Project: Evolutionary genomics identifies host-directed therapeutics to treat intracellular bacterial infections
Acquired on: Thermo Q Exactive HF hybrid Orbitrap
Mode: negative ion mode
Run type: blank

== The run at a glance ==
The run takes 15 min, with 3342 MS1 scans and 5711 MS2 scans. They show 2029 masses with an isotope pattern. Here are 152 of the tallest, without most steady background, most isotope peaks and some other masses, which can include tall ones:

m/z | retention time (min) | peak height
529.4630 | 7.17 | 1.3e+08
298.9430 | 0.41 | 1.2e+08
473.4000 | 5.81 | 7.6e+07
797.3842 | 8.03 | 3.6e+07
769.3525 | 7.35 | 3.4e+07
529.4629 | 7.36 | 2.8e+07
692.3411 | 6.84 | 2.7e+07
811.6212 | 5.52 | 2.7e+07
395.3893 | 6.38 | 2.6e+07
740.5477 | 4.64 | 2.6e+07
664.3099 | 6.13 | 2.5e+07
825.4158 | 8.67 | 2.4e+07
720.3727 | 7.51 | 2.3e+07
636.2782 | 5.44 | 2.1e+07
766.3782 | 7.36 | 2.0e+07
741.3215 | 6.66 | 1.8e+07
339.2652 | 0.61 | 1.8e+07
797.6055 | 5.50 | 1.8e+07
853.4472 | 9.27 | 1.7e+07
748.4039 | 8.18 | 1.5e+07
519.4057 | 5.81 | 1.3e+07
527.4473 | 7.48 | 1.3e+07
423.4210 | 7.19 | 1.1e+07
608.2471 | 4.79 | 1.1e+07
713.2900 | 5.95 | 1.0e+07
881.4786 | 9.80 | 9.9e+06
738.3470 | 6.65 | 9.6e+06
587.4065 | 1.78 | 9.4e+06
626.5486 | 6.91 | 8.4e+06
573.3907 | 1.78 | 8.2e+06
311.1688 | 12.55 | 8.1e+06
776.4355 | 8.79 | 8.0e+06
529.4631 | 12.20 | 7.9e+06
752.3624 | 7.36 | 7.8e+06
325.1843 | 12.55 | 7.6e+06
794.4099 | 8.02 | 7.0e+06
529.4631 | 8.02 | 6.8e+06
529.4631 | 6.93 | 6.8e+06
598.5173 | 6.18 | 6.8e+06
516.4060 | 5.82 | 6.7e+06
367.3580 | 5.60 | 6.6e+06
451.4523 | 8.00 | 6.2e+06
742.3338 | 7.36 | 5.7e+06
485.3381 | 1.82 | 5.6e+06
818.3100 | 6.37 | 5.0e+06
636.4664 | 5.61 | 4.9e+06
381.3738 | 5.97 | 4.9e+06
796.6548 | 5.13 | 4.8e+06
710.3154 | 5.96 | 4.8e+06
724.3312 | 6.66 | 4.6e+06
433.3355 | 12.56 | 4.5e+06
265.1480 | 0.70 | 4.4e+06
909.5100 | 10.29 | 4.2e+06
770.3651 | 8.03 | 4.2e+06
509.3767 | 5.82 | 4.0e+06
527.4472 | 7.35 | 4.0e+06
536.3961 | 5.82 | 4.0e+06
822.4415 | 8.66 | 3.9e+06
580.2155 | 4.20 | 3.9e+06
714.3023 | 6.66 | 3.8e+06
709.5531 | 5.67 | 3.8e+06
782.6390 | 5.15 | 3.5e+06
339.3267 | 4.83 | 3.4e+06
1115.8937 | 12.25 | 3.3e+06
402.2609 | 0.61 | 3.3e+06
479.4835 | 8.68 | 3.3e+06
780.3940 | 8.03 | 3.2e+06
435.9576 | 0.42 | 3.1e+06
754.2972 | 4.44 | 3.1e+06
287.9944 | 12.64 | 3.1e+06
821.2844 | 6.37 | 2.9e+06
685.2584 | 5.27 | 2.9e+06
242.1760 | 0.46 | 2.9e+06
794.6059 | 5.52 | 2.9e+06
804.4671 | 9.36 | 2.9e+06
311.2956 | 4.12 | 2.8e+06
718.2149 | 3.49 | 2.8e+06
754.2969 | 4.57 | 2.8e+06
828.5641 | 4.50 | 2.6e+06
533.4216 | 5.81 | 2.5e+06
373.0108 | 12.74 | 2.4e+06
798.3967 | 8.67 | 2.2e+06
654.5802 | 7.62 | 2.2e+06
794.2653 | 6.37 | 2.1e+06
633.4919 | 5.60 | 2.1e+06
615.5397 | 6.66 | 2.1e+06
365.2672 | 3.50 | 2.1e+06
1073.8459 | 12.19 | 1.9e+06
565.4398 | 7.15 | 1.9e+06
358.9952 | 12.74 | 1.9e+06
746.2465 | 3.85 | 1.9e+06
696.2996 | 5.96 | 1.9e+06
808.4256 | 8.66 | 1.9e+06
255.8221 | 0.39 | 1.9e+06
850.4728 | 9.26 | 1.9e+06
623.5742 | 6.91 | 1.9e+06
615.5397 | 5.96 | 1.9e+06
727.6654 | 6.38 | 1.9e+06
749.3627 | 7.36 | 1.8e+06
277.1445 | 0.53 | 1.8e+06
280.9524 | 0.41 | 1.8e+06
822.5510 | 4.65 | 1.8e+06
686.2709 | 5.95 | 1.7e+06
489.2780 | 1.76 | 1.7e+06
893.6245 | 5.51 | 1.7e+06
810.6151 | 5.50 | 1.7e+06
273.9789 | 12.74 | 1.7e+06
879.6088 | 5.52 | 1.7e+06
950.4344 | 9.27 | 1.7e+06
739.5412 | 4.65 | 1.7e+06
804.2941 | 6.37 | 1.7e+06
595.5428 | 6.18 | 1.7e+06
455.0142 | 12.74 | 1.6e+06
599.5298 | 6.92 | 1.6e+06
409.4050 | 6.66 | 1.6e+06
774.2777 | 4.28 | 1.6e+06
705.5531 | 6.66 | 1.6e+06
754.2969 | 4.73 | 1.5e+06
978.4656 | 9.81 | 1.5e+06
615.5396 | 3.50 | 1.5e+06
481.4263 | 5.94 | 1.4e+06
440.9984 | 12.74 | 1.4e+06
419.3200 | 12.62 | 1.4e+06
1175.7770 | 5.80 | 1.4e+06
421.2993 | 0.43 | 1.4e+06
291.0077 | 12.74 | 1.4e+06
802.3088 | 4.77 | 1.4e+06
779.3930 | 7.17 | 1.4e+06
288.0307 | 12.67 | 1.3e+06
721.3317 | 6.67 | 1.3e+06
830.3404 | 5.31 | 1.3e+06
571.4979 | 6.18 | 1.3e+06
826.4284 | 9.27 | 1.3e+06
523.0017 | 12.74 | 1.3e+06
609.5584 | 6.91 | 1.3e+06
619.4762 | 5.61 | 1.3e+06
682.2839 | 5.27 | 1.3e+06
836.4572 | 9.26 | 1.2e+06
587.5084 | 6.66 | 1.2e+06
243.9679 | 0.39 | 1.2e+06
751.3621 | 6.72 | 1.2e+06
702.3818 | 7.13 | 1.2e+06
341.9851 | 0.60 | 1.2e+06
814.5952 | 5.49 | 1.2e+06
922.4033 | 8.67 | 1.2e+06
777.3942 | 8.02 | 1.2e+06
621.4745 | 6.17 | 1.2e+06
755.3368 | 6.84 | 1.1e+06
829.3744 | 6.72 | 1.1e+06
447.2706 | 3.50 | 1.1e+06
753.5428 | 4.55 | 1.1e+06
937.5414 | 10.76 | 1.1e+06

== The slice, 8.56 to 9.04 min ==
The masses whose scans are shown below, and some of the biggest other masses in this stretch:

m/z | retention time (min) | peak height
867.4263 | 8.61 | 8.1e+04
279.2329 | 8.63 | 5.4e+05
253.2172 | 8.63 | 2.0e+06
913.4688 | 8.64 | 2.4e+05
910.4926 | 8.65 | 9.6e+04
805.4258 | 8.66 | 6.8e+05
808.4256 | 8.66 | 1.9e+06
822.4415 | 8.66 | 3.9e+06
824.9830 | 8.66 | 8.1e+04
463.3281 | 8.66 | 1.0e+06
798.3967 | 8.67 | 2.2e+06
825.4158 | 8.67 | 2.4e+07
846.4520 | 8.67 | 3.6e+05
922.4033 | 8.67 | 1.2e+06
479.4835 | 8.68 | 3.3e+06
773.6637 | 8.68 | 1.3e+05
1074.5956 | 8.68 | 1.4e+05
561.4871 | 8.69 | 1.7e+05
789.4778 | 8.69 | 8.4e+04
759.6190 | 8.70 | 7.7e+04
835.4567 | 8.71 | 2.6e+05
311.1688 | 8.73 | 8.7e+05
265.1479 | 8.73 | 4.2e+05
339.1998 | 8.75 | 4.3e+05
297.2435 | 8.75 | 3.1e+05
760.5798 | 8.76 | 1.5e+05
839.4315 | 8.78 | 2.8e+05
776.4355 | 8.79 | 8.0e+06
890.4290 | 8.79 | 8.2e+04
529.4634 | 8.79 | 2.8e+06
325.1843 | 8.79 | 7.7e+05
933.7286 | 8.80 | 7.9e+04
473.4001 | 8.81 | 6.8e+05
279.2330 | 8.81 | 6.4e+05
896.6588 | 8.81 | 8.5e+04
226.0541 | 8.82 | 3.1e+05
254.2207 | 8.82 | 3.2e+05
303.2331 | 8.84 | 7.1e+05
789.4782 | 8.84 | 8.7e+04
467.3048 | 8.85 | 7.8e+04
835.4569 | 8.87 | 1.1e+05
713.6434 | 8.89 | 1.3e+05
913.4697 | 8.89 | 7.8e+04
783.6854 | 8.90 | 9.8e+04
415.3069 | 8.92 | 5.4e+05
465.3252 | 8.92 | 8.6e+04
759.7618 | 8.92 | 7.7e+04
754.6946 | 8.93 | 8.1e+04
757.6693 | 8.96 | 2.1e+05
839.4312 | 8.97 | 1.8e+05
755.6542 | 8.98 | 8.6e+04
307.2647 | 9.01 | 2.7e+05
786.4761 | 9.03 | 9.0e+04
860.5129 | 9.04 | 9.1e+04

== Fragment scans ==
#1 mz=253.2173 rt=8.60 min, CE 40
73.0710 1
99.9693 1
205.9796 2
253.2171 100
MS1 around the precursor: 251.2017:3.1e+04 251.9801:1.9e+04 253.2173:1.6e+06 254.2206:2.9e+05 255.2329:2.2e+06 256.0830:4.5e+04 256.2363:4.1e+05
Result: Best ion formula, uncertain: C16H29O2-.

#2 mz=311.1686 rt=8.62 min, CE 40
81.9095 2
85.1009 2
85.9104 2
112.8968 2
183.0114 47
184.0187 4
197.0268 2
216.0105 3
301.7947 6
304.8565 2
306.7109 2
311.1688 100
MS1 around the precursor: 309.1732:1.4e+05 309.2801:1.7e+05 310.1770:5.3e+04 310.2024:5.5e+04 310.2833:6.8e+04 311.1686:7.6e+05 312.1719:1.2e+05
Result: C17H27O3S-; most likely C17H28O3S as [M-H]-. No structure assigned. A better scan would help confirm this. (p = 0.79).
Annotated peaks: m/z 183.0114 C8H7O3S- | m/z 311.1688 C17H27O3S- (precursor)
Chance of each structure for C17H28O3S [M-H]-: C11-LAS, CCCCCCC(CCCC)c1ccc(S(=O)(=O)O)cc1 (0.22) | 4-undecan-3-ylbenzenesulfonic acid, CCCCCCCCC(CC)c1ccc(S(=O)(=O)O)cc1 (0.14) | 4-undecylbenzenesulfonic acid, CCCCCCCCCCCc1ccc(S(=O)(=O)O)cc1 (0.03) | other (0.61)

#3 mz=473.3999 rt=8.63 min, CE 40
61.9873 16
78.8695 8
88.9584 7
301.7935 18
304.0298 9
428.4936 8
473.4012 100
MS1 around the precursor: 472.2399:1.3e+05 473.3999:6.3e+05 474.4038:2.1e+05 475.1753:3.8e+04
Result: Best ion formula, uncertain: C31H53O3-. A better scan would help confirm this.

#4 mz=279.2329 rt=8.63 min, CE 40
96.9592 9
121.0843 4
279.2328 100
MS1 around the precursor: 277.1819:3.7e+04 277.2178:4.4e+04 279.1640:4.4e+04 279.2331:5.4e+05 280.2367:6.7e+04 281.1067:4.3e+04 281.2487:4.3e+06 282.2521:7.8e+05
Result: Best ion formula, uncertain: C18H31O2-. A better scan would help confirm this.

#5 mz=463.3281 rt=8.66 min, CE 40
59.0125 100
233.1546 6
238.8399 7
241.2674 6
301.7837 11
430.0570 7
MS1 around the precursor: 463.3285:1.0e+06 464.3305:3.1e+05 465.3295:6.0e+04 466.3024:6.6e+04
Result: Best ion formula, uncertain: C24H47O8-. A better scan would help confirm this.

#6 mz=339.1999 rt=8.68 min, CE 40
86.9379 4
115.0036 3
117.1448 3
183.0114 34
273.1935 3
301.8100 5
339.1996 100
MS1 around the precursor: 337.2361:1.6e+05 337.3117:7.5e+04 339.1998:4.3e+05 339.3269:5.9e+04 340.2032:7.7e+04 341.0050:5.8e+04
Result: Best ion formula, uncertain: C19H31O3S-. (p = 0.55).
Annotated peaks: m/z 183.0114 C8H7O3S- | m/z 339.1996 C19H31O3S- (precursor)
Chance of each structure for C19H32O3S [M-H]-: 4-tridecan-3-ylbenzenesulfonic acid, CCCCCCCCCCC(CC)c1ccc(S(=O)(=O)O)cc1 (0.10) | other (0.90)

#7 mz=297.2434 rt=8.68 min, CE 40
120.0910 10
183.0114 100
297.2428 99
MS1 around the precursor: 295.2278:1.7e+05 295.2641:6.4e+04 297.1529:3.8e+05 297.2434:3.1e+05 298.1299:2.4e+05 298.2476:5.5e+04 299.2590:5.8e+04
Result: Best ion formula, uncertain: C18H33O3-. Another ion of the same compound would help confirm this. The spectrum may be mixed.

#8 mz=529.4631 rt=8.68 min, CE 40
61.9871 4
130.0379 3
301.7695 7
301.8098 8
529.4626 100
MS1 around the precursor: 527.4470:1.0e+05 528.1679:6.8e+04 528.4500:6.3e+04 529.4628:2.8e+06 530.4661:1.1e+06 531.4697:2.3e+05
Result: Best ion formula, uncertain: C35H61O3-. A better scan would help confirm this.

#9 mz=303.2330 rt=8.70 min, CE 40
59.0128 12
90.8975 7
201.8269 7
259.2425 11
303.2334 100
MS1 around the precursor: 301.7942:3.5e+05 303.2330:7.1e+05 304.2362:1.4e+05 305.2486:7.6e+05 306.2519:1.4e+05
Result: C20H31O2-; most likely C20H32O2 as [M-H]-. No structure assigned.

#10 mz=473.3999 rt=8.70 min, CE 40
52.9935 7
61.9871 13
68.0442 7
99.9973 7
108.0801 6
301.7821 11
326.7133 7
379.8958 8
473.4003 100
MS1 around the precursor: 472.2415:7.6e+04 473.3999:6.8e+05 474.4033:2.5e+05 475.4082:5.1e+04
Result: Best ion formula, uncertain: C31H53O3-. A better scan would help confirm this.

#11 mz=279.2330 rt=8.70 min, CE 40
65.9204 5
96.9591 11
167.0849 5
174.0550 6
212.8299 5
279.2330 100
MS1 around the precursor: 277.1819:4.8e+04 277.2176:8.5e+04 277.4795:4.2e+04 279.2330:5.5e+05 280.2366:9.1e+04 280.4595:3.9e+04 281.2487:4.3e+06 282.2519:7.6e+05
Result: Best ion formula, uncertain: C18H31O2-.

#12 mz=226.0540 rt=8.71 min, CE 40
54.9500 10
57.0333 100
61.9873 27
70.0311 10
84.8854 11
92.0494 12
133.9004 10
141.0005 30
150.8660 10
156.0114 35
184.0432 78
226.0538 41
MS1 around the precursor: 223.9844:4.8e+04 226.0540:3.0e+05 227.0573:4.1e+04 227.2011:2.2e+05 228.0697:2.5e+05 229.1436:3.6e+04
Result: Best ion formula, uncertain: C10H12NO3S-. This spectrum alone may not be enough to confirm it.

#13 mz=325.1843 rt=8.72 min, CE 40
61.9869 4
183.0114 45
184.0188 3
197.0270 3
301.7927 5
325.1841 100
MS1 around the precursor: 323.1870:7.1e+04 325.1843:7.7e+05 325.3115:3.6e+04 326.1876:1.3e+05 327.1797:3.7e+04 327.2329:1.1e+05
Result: [M-H]- of C18H30O3S; a weak lead is 4-dodecan-3-ylbenzenesulfonic acid, CCCCCCCCCC(CC)c1ccc(S(=O)(=O)O)cc1 or something close to it. (p = 0.51). Class: Benzene and substituted derivatives.
Annotated peaks: m/z 183.0114 C8H7O3S- | m/z 197.0270 C9H9O3S- | m/z 325.1841 C18H29O3S- (precursor)
Chance of each structure for C18H30O3S [M-H]-: 4-dodecan-3-ylbenzenesulfonic acid, CCCCCCCCCC(CC)c1ccc(S(=O)(=O)O)cc1 (0.28) | Dodecylbenzenesulfonic acid, CCCCCCCCCCCCc1ccc(S(=O)(=O)O)cc1 (0.09) | 4-dodecan-4-ylbenzenesulfonic acid, CCCCCCCCC(CCC)c1ccc(S(=O)(=O)O)cc1 (0.07) | 4-dodecan-6-ylbenzenesulfonic acid, CCCCCCC(CCCCC)c1ccc(S(=O)(=O)O)cc1 (0.06) | 4-dodecan-5-ylbenzenesulfonic acid, CCCCCCCC(CCCC)c1ccc(S(=O)(=O)O)cc1 (0.06) | other (0.44)

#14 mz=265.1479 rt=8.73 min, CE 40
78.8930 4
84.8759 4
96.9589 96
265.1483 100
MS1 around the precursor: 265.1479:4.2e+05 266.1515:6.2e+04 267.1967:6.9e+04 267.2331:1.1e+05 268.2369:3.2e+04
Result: Best ion formula, uncertain: C12H25O4S-. A better scan would help confirm this.

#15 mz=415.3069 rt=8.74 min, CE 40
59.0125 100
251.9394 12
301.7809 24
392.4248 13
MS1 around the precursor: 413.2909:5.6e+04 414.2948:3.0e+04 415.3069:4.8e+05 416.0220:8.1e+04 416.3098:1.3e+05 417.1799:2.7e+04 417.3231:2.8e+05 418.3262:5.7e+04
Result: Best ion formula, uncertain: C23H43O6-.

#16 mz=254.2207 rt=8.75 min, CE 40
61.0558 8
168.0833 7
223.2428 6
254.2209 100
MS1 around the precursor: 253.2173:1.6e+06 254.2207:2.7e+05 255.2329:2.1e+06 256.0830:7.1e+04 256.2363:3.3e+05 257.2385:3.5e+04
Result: Best ion formula, uncertain: C16H29O2-. The selected precursor is its M+1 isotope peak.

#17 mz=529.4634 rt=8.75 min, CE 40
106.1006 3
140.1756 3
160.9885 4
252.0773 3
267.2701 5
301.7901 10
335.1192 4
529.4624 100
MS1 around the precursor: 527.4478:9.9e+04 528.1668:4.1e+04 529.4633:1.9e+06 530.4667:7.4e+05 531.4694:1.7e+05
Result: Best ion formula, uncertain: C35H61O3-. A better scan would help confirm this.

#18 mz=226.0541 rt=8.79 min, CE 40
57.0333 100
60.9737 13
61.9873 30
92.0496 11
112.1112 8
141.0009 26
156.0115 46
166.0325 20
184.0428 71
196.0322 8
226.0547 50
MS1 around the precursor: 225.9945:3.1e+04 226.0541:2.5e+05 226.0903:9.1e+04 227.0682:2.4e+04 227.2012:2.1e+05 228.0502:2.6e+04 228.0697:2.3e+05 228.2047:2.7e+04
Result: Best ion formula, uncertain: C10H12NO3S-. This spectrum alone may not be enough to confirm it.

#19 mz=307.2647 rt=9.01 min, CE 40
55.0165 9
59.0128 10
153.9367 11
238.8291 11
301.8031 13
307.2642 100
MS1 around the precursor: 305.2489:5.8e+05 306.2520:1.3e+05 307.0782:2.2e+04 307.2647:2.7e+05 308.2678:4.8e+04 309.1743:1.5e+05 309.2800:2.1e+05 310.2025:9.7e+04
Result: Best ion formula, uncertain: C20H35O2-. May be an in-source fragment.

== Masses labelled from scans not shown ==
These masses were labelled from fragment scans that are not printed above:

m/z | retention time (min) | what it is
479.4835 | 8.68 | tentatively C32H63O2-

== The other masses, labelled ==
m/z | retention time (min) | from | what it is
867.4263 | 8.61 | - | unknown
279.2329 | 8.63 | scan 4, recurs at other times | tentatively C18H31O2- (perhaps background, or a peak's tail)
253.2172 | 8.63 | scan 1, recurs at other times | tentatively C16H29O2- (perhaps background, or a peak's tail)
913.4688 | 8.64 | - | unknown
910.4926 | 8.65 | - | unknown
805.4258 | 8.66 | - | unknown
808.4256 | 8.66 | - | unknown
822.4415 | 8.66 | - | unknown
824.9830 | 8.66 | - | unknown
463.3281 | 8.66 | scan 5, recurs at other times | tentatively C24H47O8- (perhaps background, or a peak's tail)
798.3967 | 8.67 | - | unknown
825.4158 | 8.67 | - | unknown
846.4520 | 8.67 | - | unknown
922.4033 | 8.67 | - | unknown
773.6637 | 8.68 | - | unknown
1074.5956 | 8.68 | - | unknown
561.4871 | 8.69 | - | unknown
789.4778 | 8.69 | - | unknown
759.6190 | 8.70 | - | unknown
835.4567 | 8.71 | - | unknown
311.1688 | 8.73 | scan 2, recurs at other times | probably C17H28O3S [M-H]- (perhaps background, or a peak's tail)
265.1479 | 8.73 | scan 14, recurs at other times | tentatively C12H25O4S- (perhaps background, or a peak's tail)
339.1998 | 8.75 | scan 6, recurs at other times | tentatively C19H31O3S- (perhaps background, or a peak's tail)
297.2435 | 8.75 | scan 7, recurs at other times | tentatively C18H33O3- (the spectrum may be mixed) (perhaps background, or a peak's tail)
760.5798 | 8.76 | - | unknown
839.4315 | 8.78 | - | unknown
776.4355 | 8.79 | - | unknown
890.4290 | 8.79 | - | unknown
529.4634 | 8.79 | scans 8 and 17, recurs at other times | tentatively C35H61O3- (perhaps background, or a peak's tail)
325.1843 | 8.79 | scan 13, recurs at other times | tentatively 4-dodecan-3-ylbenzenesulfonic acid or an isomer, C18H30O3S [M-H]-, usually a lab contaminant (perhaps background, or a peak's tail)
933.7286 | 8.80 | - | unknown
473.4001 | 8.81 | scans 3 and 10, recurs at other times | tentatively C31H53O3- (perhaps background, or a peak's tail)
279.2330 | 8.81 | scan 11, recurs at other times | tentatively C18H31O2- (perhaps background, or a peak's tail)
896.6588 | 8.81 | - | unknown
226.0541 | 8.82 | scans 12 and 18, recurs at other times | tentatively C10H12NO3S- (perhaps background, or a peak's tail)
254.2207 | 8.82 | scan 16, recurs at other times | perhaps an isotope peak of C16H29O2- (perhaps background, or a peak's tail)
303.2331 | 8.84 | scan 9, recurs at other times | probably C20H32O2 [M-H]- (perhaps background, or a peak's tail)
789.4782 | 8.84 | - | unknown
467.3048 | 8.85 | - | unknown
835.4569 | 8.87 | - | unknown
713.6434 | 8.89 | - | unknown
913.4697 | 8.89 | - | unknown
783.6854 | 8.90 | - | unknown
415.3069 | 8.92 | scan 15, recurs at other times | tentatively C23H43O6- (perhaps background, or a peak's tail)
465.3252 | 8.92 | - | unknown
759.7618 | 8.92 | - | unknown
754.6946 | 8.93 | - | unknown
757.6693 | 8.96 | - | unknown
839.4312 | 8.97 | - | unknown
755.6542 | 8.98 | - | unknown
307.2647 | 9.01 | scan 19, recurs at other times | tentatively C20H35O2- (perhaps background, or a peak's tail)
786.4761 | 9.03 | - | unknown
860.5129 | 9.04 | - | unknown